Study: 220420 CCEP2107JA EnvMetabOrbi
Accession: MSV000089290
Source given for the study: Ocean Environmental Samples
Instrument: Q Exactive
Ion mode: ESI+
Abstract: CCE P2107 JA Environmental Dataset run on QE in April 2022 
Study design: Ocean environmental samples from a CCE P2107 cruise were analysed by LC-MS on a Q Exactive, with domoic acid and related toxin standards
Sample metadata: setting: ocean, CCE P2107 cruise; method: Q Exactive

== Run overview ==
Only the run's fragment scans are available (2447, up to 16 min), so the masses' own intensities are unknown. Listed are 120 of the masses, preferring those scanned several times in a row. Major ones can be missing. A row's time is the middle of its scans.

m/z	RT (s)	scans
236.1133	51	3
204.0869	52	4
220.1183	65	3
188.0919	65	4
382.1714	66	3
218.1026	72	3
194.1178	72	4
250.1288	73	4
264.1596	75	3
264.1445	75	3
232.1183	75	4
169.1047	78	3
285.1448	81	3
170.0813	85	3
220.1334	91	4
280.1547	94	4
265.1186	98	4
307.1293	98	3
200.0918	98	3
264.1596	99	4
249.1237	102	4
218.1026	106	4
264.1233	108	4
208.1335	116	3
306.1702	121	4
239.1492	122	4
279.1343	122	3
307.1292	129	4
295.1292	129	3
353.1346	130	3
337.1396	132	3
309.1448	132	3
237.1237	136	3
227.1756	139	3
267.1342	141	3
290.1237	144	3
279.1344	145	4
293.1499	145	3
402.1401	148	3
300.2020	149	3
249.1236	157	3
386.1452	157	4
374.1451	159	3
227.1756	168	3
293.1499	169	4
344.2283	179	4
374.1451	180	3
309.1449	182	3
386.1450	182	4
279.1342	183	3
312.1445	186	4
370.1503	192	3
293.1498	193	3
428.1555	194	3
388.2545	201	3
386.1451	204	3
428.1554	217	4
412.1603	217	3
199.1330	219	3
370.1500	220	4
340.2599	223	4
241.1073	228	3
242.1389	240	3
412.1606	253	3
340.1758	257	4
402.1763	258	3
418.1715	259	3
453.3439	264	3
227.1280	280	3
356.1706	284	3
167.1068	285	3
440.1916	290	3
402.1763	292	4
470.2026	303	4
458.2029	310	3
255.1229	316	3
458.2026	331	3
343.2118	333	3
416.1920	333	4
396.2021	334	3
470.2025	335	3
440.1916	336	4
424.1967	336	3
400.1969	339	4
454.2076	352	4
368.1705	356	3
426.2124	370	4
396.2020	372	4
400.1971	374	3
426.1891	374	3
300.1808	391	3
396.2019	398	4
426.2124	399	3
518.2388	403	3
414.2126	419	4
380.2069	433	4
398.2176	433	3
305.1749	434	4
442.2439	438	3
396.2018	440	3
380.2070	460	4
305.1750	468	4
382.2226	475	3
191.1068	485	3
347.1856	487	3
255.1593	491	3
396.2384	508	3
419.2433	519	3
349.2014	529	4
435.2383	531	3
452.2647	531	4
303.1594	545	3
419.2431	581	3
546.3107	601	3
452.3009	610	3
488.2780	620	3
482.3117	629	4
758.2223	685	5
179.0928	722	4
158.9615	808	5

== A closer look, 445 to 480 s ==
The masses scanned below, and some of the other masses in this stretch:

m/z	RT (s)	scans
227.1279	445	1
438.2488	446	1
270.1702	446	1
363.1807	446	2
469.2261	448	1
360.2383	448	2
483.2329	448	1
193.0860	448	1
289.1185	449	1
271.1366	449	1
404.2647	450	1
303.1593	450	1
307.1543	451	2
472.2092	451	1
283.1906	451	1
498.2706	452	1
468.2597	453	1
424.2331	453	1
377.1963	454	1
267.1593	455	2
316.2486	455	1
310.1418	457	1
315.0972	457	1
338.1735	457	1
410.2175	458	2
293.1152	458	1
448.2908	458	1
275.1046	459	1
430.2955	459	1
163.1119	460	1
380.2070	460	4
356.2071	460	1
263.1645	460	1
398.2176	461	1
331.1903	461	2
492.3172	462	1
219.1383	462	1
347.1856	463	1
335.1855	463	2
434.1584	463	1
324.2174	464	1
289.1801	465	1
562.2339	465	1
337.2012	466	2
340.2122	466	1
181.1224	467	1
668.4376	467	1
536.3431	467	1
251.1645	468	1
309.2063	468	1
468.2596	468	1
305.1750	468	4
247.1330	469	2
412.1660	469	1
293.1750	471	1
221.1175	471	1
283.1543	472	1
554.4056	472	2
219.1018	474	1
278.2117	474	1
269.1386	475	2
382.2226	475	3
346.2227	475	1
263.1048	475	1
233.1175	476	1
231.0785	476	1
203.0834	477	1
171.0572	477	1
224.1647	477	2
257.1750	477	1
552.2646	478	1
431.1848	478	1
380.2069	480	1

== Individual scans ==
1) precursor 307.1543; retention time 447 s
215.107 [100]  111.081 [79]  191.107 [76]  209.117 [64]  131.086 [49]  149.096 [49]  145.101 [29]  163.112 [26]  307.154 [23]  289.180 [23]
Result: Ion C17H23O5+, likely [M+H]+ of C17H22O5; structure open.
Peak formulas, by exact mass: m/z 307.154 C17H23O5+ precursor; m/z 215.107 C14H15O2+ (C3H8O3 lost); m/z 209.117 C12H17O3+ (C5H6O2 lost); m/z 191.107 C12H15O2+ (C5H8O3 lost); m/z 163.112 C11H15O+ (C6H8O4 lost); m/z 111.081 C7H11O+ (C10H12O4 lost)

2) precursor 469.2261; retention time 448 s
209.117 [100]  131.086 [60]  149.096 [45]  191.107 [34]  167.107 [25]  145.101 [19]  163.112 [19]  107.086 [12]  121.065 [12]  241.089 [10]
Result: Formula candidates: C24H37O7S+, score 0.82. The first would be C24H36O7S as [M+H]+. If C24H37O7S+: peaks explained: 241.089 C12H17O3S+, 209.117 C12H17O3+, 191.107 C12H15O2+, 167.107 C10H15O2+, 163.112 C11H15O+, 121.065 C8H9O+, 107.086 C8H11+.

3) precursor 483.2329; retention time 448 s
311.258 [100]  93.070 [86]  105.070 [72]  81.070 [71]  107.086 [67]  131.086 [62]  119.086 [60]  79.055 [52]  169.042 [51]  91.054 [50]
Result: Fragments with one fitting formula: 119.086 C9H11+, 107.086 C8H11+, 105.070 C8H9+, 93.070 C7H9+, 91.054 C7H7+, 81.070 C6H9+, 79.055 C6H7+.

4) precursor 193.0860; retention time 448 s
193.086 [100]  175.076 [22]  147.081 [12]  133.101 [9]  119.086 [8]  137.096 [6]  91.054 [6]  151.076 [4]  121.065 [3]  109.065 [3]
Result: Ion C11H13O3+, likely [M+H]+ of C11H12O3; structure open.
Peak formulas, by exact mass: m/z 193.086 C11H13O3+ precursor; m/z 175.076 C11H11O2+ (H2O lost); m/z 151.076 C9H11O2+ (C2H2O lost); m/z 147.081 C10H11O+ (CH2O2 lost); m/z 137.096 C9H13O+ (C2O2 lost); m/z 121.065 C8H9O+ (C3H4O2 lost); m/z 119.086 C9H11+ (C2H2O3 lost); m/z 109.065 C7H9O+ (C4H4O2 lost); m/z 91.054 C7H7+ (C4H6O3 lost)

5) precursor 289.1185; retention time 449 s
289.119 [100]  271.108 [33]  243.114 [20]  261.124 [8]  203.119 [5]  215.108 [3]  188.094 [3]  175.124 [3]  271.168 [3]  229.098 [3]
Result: Ion C15H17N2O4+, likely [M+H]+ of C15H16N2O4; structure open.
Peak formulas, by exact mass: m/z 289.119 C15H17N2O4+ precursor; m/z 271.108 C15H15N2O3+ (H2O lost); m/z 261.124 C14H17N2O3+ (CO lost); m/z 243.114 C14H15N2O2+ (CH2O2 lost); m/z 229.098 C13H13N2O2+ (C2H4O2 lost); m/z 215.108 C14H15O2+ (CH2N2O2 lost); m/z 203.119 C12H15N2O+ (C3H2O3 lost); m/z 188.094 C11H12N2O+•; m/z 175.124 C11H15N2+ (C4H2O4 lost)

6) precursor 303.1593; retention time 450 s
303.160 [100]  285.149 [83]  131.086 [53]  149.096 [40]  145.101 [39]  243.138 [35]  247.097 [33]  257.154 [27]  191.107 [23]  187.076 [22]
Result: Ion formula C18H23O4+; adduct and structure open.
Peak formulas, by exact mass: m/z 303.160 C18H23O4+ precursor; m/z 285.149 C18H21O3+ (H2O lost); m/z 257.154 C17H21O2+ (CH2O2 lost); m/z 247.097 C14H15O4+ (C4H8 lost); m/z 243.138 C16H19O2+ (C2H4O2 lost); m/z 191.107 C12H15O2+ (C6H8O2 lost); m/z 187.076 C12H11O2+ (C6H12O2 lost)

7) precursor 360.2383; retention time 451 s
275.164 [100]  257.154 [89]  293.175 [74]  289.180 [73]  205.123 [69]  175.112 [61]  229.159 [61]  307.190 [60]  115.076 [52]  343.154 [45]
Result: Ion C18H34NO6+, likely [M+NH4]+ of C18H30O6; structure open.
Peak formulas, by exact mass: m/z 307.190 C18H27O4+ (2 H2O + NH3 lost); m/z 293.175 C17H25O4+; m/z 289.180 C18H25O3+; m/z 275.164 C17H23O3+; m/z 257.154 C17H21O2+; m/z 229.159 C16H21O+; m/z 175.112 C12H15O+; m/z 115.076 C6H11O2+

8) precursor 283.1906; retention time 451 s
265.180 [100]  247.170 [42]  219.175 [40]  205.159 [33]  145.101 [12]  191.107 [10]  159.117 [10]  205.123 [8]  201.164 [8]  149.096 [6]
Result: Ion C16H27O4+, likely [M+H]+ of C16H26O4; structure open.
Peak formulas, by exact mass: m/z 265.180 C16H25O3+ (H2O lost); m/z 247.170 C16H23O2+ (2 H2O lost); m/z 219.175 C15H23O+ (CH2O2 + H2O lost); m/z 205.159 C14H21O+ (C2H6O3 lost); m/z 205.123 C13H17O2+; m/z 201.164 C15H21+

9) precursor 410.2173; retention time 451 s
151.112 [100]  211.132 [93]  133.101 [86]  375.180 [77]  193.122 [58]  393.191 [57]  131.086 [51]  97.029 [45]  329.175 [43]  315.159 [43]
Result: Ion C21H32NO7+, likely [M+NH4]+ of C21H28O7; structure open.
Peak formulas, by exact mass: m/z 393.191 C21H29O7+ (NH3 lost); m/z 375.180 C21H27O6+ (H2O + NH3 lost); m/z 329.175 C20H25O4+; m/z 315.159 C19H23O4+; m/z 211.132 C12H19O3+ (C9H13NO4 lost); m/z 193.122 C12H17O2+; m/z 151.112 C10H15O+; m/z 97.029 C5H5O2+

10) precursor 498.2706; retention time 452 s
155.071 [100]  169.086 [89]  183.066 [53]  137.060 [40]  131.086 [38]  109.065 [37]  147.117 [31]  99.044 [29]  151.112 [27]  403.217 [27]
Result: Ion C25H40NO9+, likely [M+NH4]+ of C25H36O9; structure open.
Peak formulas, by exact mass: m/z 183.066 C9H11O4+; m/z 169.086 C9H13O3+; m/z 155.071 C8H11O3+; m/z 151.112 C10H15O+; m/z 147.117 C11H15+; m/z 137.060 C8H9O2+; m/z 109.065 C7H9O+; m/z 99.044 C5H7O2+

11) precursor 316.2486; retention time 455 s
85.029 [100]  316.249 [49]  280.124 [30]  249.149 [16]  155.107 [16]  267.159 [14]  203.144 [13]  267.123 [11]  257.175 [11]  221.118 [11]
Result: Ion formula C17H34NO4+; adduct and structure open.
Peak formulas, by exact mass: m/z 316.249 C17H34NO4+ precursor; m/z 257.175 C14H25O4+ (C3H9N lost); m/z 203.144 C14H19O+; m/z 155.107 C9H15O2+ (C8H19NO2 lost); m/z 85.029 C4H5O2+

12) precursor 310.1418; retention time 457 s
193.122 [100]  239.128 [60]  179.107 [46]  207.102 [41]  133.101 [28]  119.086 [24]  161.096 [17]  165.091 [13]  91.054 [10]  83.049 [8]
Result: Ion formula C13H25ClNO5+; adduct and structure open.
Peak formulas, by exact mass: m/z 193.122 C12H17O2+; m/z 179.107 C11H15O2+; m/z 165.091 C10H13O2+; m/z 161.096 C11H13O+; m/z 119.086 C9H11+; m/z 91.054 C7H7+; m/z 83.049 C5H7O+

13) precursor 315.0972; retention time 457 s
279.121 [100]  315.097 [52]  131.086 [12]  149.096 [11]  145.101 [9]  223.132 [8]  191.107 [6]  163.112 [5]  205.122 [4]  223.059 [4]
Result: Ion formula probably C13H21ClNaO5+.
Peak formulas, by exact mass: m/z 315.097 C13H21ClNaO5+ precursor; m/z 279.121 C13H20NaO5+ (HCl lost); m/z 223.132 C13H19O3+; m/z 205.122 C13H17O2+; m/z 191.107 C12H15O2+; m/z 163.112 C11H15O+

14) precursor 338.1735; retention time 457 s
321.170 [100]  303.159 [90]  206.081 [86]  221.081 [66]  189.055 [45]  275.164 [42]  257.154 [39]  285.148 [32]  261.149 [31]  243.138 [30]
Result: Probably not a sample metabolite as such: calcium adduct ion, CaC13H29N3O3Na+.

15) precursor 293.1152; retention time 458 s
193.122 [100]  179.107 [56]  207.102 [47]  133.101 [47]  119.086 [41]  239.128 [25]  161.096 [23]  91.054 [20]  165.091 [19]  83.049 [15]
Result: Ion formula probably C13H22ClO5+.
Peak formulas, by exact mass: m/z 239.128 C13H19O4+; m/z 207.102 C12H15O3+; m/z 193.122 C12H17O2+; m/z 179.107 C11H15O2+; m/z 165.091 C10H13O2+; m/z 161.096 C11H13O+; m/z 119.086 C9H11+; m/z 91.054 C7H7+; m/z 83.049 C5H7O+

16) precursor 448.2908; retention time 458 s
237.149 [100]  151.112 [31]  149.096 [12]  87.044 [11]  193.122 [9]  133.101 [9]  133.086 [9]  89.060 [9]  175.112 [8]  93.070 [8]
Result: Ion C22H42NO8+, likely [M+NH4]+ of C22H38O8; structure open.
Chance of each structure for C22H38O8 [M+NH4]+: CCC=CCC1C(=O)CCC1CC(=O)OCCOCCOCCOCCOCCO (in silico) 0.13; something else 0.87
Peak formulas, by exact mass: m/z 237.149 C14H21O3+; m/z 193.122 C12H17O2+; m/z 175.112 C12H15O+; m/z 151.112 C10H15O+; m/z 93.070 C7H9+; m/z 89.060 C4H9O2+; m/z 87.044 C4H7O2+

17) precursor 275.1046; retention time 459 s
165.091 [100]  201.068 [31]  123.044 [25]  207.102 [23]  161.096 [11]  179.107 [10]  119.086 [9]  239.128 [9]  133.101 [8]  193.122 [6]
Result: Ion C13H20ClO4+, likely [M+H]+ of C13H19ClO4; structure open.
Peak formulas, by exact mass: m/z 239.128 C13H19O4+ (HCl lost); m/z 207.102 C12H15O3+; m/z 201.068 C10H14ClO2+ (C3H6O2 lost); m/z 193.122 C12H17O2+ (CH3ClO2 lost); m/z 179.107 C11H15O2+ (C2H5ClO2 lost); m/z 165.091 C10H13O2+ (C3H7ClO2 lost); m/z 161.096 C11H13O+; m/z 123.044 C7H7O2+ (C6H13ClO2 lost); m/z 119.086 C9H11+ (C4H9ClO4 lost)

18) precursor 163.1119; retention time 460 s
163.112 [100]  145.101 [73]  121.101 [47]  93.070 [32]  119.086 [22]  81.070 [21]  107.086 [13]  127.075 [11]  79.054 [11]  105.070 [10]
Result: Ion formula C11H15O+; adduct and structure open.
Peak formulas, by exact mass: m/z 163.112 C11H15O+ precursor; m/z 119.086 C9H11+ (C2H4O lost); m/z 107.086 C8H11+ (C3H4O lost); m/z 105.070 C8H9+ (C3H6O lost); m/z 93.070 C7H9+ (C4H6O lost); m/z 81.070 C6H9+ (C5H6O lost); m/z 79.054 C6H7+ (C5H8O lost)

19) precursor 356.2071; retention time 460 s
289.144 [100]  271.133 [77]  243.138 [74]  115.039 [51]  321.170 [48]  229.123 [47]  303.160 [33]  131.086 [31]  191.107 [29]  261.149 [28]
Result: Ion C18H30NO6+, likely [M+NH4]+ of C18H26O6; structure open.
Peak formulas, by exact mass: m/z 321.170 C18H25O5+ (H2O + NH3 lost); m/z 303.160 C18H23O4+ (2 H2O + NH3 lost); m/z 289.144 C17H21O4+; m/z 271.133 C17H19O3+; m/z 261.149 C16H21O3+; m/z 243.138 C16H19O2+; m/z 229.123 C15H17O2+; m/z 191.107 C12H15O2+ (C6H15NO4 lost); m/z 115.039 C5H7O3+

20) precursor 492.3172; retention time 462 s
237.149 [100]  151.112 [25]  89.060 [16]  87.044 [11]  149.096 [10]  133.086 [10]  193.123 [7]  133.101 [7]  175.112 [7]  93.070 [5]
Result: Ion C24H46NO9+, likely [M+NH4]+ of C24H42O9; structure open.
Chance of each structure for C24H42O9 [M+NH4]+: CCC=CCC1C(=O)CCC1CC(=O)OCCOCCOCCOCCOCCOCCO (in silico) 0.16; something else 0.84
Peak formulas, by exact mass: m/z 237.149 C14H21O3+; m/z 193.123 C12H17O2+; m/z 175.112 C12H15O+; m/z 151.112 C10H15O+; m/z 93.070 C7H9+; m/z 89.060 C4H9O2+; m/z 87.044 C4H7O2+

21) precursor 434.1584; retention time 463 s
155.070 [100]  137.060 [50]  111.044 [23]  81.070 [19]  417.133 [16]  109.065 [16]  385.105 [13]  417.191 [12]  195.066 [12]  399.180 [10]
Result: Ion C19H29ClNO8+, likely [M+NH4]+ of C19H25ClO8; structure open.
Peak formulas, by exact mass: m/z 417.133 C19H26ClO8+ (NH3 lost); m/z 385.105 C18H22ClO7+; m/z 195.066 C10H11O4+; m/z 155.070 C8H11O3+; m/z 137.060 C8H9O2+; m/z 111.044 C6H7O2+; m/z 109.065 C7H9O+; m/z 81.070 C6H9+

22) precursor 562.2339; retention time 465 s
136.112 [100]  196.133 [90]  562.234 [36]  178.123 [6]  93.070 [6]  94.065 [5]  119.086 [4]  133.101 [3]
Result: Formula candidates: C21H40NO16+, score 0.78; C34H32N3O5+, score 0.19. If C21H40NO16+: assigned product ions: 196.133 C11H18NO2+, 178.123 C11H16NO+, 136.112 C9H14N+, 119.086 C9H11+, 94.065 C6H8N+, 93.070 C7H9+.

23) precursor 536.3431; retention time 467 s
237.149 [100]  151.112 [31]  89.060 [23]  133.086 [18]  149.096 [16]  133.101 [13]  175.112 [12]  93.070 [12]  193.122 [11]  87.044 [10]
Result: Ion C26H50NO10+, likely [M+NH4]+ of C26H46O10; structure open.
Chance of each structure for C26H46O10 [M+NH4]+: CCC=CCC1C(=O)CCC1CC(=O)OCCOCCOCCOCCOCCOCCOCCO (in silico) 0.16; something else 0.84
Peak formulas, by exact mass: m/z 237.149 C14H21O3+; m/z 193.122 C12H17O2+; m/z 175.112 C12H15O+; m/z 151.112 C10H15O+; m/z 93.070 C7H9+; m/z 89.060 C4H9O2+; m/z 87.044 C4H7O2+

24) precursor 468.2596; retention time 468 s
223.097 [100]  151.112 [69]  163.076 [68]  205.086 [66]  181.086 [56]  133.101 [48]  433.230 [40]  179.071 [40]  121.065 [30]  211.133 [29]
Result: Ion C24H38NO8+, likely [M+NH4]+ of C24H34O8; structure open.
Peak formulas, by exact mass: m/z 223.097 C12H15O4+; m/z 211.133 C12H19O3+; m/z 205.086 C12H13O3+; m/z 181.086 C10H13O3+; m/z 179.071 C10H11O3+; m/z 163.076 C10H11O2+; m/z 151.112 C10H15O+; m/z 121.065 C8H9O+

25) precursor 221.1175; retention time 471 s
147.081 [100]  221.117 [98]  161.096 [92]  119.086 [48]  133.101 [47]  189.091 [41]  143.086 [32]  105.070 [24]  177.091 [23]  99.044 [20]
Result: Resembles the [M+H-2H2O]+ spectrum of artemisinin (CC1CCC2C(C)C(=O)OC3OC4(C)CCC1C32OO4, m/z 247.1329); the precursor differs by -C2H2. Ion formula C13H17O3+. The link is tentative.
Peak formulas, by exact mass: m/z 221.117 C13H17O3+ precursor; m/z 189.091 C12H13O2+ (CH4O lost); m/z 177.091 C11H13O2+ (C2H4O lost); m/z 161.096 C11H13O+ (C2H4O2 lost); m/z 147.081 C10H11O+ (C3H6O2 lost); m/z 143.086 C11H11+ (C2H6O3 lost); m/z 119.086 C9H11+ (C4H6O3 lost); m/z 105.070 C8H9+ (C5H8O3 lost)

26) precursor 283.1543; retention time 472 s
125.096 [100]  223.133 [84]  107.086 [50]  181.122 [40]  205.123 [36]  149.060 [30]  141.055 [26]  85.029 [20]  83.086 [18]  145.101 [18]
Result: Ion C15H23O5+, likely [M+H]+ of C15H22O5; structure open.
Peak formulas, by exact mass: m/z 223.133 C13H19O3+ (C2H4O2 lost); m/z 205.123 C13H17O2+ (C2H6O3 lost); m/z 181.122 C11H17O2+ (C4H6O3 lost); m/z 149.060 C9H9O2+ (C6H14O3 lost); m/z 141.055 C7H9O3+ (C8H14O2 lost); m/z 125.096 C8H13O+ (C7H10O4 lost); m/z 107.086 C8H11+ (C7H12O5 lost); m/z 85.029 C4H5O2+ (C11H18O3 lost); m/z 83.086 C6H11+

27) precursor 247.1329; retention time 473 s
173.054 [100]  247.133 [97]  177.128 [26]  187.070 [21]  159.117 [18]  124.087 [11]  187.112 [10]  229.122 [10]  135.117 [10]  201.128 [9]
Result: Ion formula C15H19O3+; adduct and structure open.

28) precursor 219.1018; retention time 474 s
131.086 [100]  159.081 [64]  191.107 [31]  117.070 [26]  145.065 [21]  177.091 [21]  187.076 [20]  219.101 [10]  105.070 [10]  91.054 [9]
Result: Ion formula C13H15O3+; adduct and structure open.
Peak formulas, by exact mass: m/z 219.101 C13H15O3+ precursor; m/z 191.107 C12H15O2+ (CO lost); m/z 187.076 C12H11O2+ (CH4O lost); m/z 177.091 C11H13O2+ (C2H2O lost); m/z 159.081 C11H11O+ (C2H4O2 lost); m/z 145.065 C10H9O+ (C3H6O2 lost); m/z 117.070 C9H9+ (C4H6O3 lost); m/z 105.070 C8H9+ (C5H6O3 lost); m/z 91.054 C7H7+ (C6H8O3 lost)

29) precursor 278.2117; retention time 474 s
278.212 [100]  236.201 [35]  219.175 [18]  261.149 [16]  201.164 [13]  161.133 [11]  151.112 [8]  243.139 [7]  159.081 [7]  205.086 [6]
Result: Ion C17H28NO2+, likely [M+H]+ of C17H27NO2; structure open.
Peak formulas, by exact mass: m/z 278.212 C17H28NO2+ precursor; m/z 236.201 C15H26NO+ (C2H2O lost); m/z 219.175 C15H23O+ (C2H5NO lost); m/z 201.164 C15H21+ (C2H7NO2 lost); m/z 161.133 C12H17+ (C5H11NO2 lost); m/z 151.112 C10H15O+ (C7H13NO lost)

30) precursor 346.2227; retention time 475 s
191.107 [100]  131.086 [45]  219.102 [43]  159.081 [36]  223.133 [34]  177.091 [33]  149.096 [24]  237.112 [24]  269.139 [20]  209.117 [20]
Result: Probably not a sample metabolite as such: calcium adduct ion, CaC12H35N4O3Na+.

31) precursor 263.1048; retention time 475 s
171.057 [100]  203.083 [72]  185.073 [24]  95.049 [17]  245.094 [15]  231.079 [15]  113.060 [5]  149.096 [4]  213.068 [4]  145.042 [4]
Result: Ion C13H20KO3+, likely [M+K]+ of C13H20O3; structure open. This ion alone may not settle the call.
Peak formulas, by exact mass: m/z 245.094 C13H18KO2+ (H2O lost); m/z 231.079 C12H16KO2+ (CH4O lost); m/z 203.083 C11H16KO+ (C2H4O2 lost); m/z 185.073 C11H14K+ (C2H6O3 lost); m/z 171.057 C10H12K+ (C3H8O3 lost); m/z 113.060 C6H9O2+ (C7H11KO lost); m/z 95.049 C6H7O+ (C7H13KO2 lost)

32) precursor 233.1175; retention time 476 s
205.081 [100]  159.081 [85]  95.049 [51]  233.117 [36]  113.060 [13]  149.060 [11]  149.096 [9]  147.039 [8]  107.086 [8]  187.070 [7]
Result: Ion formula C14H17O3+; adduct and structure open.
Peak formulas, by exact mass: m/z 233.117 C14H17O3+ precursor; m/z 159.081 C11H11O+ (C3H6O2 lost); m/z 149.060 C9H9O2+ (C5H8O lost); m/z 113.060 C6H9O2+ (C8H8O lost); m/z 107.086 C8H11+ (C6H6O3 lost); m/z 95.049 C6H7O+ (C8H10O2 lost)

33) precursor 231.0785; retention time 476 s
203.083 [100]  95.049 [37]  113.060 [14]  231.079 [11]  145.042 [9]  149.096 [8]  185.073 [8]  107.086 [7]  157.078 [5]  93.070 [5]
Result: Losses from the precursor: CO to 203.083. Fragments with one fitting formula: 113.060 C6H9O2+, 107.086 C8H11+, 95.049 C6H7O+, 93.070 C7H9+. Formula candidates: C11H16ClO3+, score 0.43; C10H16O4P+, score 0.28; C12H16KO2+, score 0.10.

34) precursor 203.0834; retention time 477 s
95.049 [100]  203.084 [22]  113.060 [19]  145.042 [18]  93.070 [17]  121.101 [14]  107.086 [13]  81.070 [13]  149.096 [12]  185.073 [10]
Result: Ion formula C10H16ClO2+; adduct and structure open.
Peak formulas, by exact mass: m/z 203.084 C10H16ClO2+ precursor; m/z 185.073 C10H14ClO+ (H2O lost); m/z 145.042 C7H10ClO+ (C3H6O lost); m/z 113.060 C6H9O2+ (C4H7Cl lost); m/z 107.086 C8H11+ (C2H5ClO2 lost); m/z 95.049 C6H7O+ (C4H9ClO lost); m/z 93.070 C7H9+ (C3H7ClO2 lost); m/z 81.070 C6H9+ (C4H7ClO2 lost)

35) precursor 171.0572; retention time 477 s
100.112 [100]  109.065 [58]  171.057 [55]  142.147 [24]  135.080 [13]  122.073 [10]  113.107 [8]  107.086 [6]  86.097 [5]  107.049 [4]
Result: Losses from the precursor: HCl to 135.080. Fragments with one fitting formula: 135.080 C9H11O+, 109.065 C7H9O+, 107.086 C8H11+.

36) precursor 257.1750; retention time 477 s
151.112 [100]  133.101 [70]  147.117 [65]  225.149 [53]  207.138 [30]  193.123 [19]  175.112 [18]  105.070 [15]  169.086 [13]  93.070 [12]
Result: Ion C14H25O4+, likely [M+H]+ of C14H24O4; structure open.
Peak formulas, by exact mass: m/z 225.149 C13H21O3+ (CH4O lost); m/z 207.138 C13H19O2+; m/z 193.123 C12H17O2+; m/z 175.112 C12H15O+; m/z 169.086 C9H13O3+ (C5H12O lost); m/z 151.112 C10H15O+ (C4H10O3 lost); m/z 147.117 C11H15+; m/z 105.070 C8H9+; m/z 93.070 C7H9+ (C7H16O4 lost)

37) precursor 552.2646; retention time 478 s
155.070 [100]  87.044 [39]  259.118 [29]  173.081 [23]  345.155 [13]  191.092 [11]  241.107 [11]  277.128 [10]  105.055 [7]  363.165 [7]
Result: [M+NH4]+ of C24H38O13, probably CC(O)CC(=O)OC(C)CC(=O)OC(C)CC(=O)OC(C)CC(=O)OC(C)CC(=O)OC(C)CC(=O)O.
Chance of each structure for C24H38O13 [M+NH4]+: CC(O)CC(=O)OC(C)CC(=O)OC(C)CC(=O)OC(C)CC(=O)OC(C)CC(=O)OC(C)CC(=O)O 0.76; something else 0.24
Peak formulas, by exact mass: m/z 363.165 C16H27O9+ (C8H15NO4 lost); m/z 345.155 C16H25O8+; m/z 277.128 C12H21O7+; m/z 259.118 C12H19O6+; m/z 241.107 C12H17O5+; m/z 191.092 C8H15O5+; m/z 173.081 C8H13O4+; m/z 155.070 C8H11O3+; m/z 105.055 C4H9O3+; m/z 87.044 C4H7O2+

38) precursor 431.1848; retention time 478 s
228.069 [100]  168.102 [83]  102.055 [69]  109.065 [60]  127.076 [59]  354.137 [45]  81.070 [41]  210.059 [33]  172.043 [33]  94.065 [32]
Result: Ion formula probably C19H31N2O7S+.
Peak formulas, by exact mass: m/z 354.137 C17H24NO5S+ (C2H7NO2 lost); m/z 228.069 C10H14NO3S+; m/z 210.059 C10H12NO2S+; m/z 172.043 C7H10NO2S+; m/z 168.102 C9H14NO2+; m/z 127.076 C7H11O2+; m/z 109.065 C7H9O+; m/z 102.055 C4H8NO2+; m/z 94.065 C6H8N+; m/z 81.070 C6H9+

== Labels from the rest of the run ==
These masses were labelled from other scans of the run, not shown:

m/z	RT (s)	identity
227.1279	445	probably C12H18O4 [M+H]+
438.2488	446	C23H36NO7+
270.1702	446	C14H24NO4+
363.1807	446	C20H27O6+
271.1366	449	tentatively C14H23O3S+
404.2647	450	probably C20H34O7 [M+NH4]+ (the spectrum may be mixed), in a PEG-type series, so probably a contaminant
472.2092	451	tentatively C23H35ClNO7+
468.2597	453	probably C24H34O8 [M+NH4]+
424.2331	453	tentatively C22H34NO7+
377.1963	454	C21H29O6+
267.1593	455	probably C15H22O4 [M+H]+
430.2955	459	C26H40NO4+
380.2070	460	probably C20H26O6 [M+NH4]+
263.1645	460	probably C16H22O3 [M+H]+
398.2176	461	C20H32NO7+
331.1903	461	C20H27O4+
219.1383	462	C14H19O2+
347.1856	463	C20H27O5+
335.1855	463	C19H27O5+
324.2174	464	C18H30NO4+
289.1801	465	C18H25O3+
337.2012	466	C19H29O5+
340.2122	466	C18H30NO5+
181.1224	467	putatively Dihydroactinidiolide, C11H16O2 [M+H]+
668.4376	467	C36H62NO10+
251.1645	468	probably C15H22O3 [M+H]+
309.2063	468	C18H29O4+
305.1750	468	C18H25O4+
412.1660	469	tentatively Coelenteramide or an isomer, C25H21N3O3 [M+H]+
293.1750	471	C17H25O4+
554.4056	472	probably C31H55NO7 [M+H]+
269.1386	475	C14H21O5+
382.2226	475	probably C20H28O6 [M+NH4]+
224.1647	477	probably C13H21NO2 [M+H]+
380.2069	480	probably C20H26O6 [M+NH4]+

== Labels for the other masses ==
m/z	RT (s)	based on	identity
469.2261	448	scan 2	no label
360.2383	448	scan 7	probably C18H30O6 [M+NH4]+, in a PEG-type series, so probably a contaminant
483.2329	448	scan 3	no label
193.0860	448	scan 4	probably C11H12O3 [M+H]+
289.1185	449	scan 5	probably C15H16N2O4 [M+H]+
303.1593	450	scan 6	C18H23O4+
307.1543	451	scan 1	probably C17H22O5 [M+H]+
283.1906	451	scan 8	probably C16H26O4 [M+H]+
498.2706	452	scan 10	probably C25H36O9 [M+NH4]+
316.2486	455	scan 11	C17H34NO4+
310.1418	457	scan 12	C13H25ClNO5+
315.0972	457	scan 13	tentatively C13H21ClNaO5+
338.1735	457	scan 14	probably a calcium adduct ion
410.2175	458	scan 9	probably C21H28O7 [M+NH4]+
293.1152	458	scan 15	tentatively C13H22ClO5+
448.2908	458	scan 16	probably C22H38O8 [M+NH4]+, in a PEG-type series, so probably a contaminant
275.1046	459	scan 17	probably C13H19ClO4 [M+H]+
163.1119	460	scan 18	C11H15O+
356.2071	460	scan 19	probably C18H26O6 [M+NH4]+
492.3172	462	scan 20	probably C24H42O9 [M+NH4]+, in a PEG-type series, so probably a contaminant
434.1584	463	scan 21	probably C19H25ClO8 [M+NH4]+
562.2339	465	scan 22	no label
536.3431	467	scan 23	probably C26H46O10 [M+NH4]+, in a PEG-type series, so probably a contaminant
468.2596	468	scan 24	probably C24H34O8 [M+NH4]+
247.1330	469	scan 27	probably C15H19O3+
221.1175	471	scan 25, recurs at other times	C13H17O3+ (perhaps background, or a peak's tail)
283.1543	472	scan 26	probably C15H22O5 [M+H]+
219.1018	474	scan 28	C13H15O3+
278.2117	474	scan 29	probably C17H27NO2 [M+H]+
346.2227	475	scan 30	probably a calcium adduct ion
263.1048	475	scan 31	probably C13H20O3 [M+K]+
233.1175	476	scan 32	C14H17O3+
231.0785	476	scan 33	no label
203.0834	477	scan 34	C10H16ClO2+
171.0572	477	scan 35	no label
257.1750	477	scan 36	probably C14H24O4 [M+H]+
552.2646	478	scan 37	likely CC(O)CC(=O)OC(C)CC(=O)OC(C)CC(=O)OC(C)CC(=O)OC(C)CC(=O)OC(C)CC(=O)O, C24H38O13 [M+NH4]+, usually a lab contaminant
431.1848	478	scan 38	tentatively C19H31N2O7S+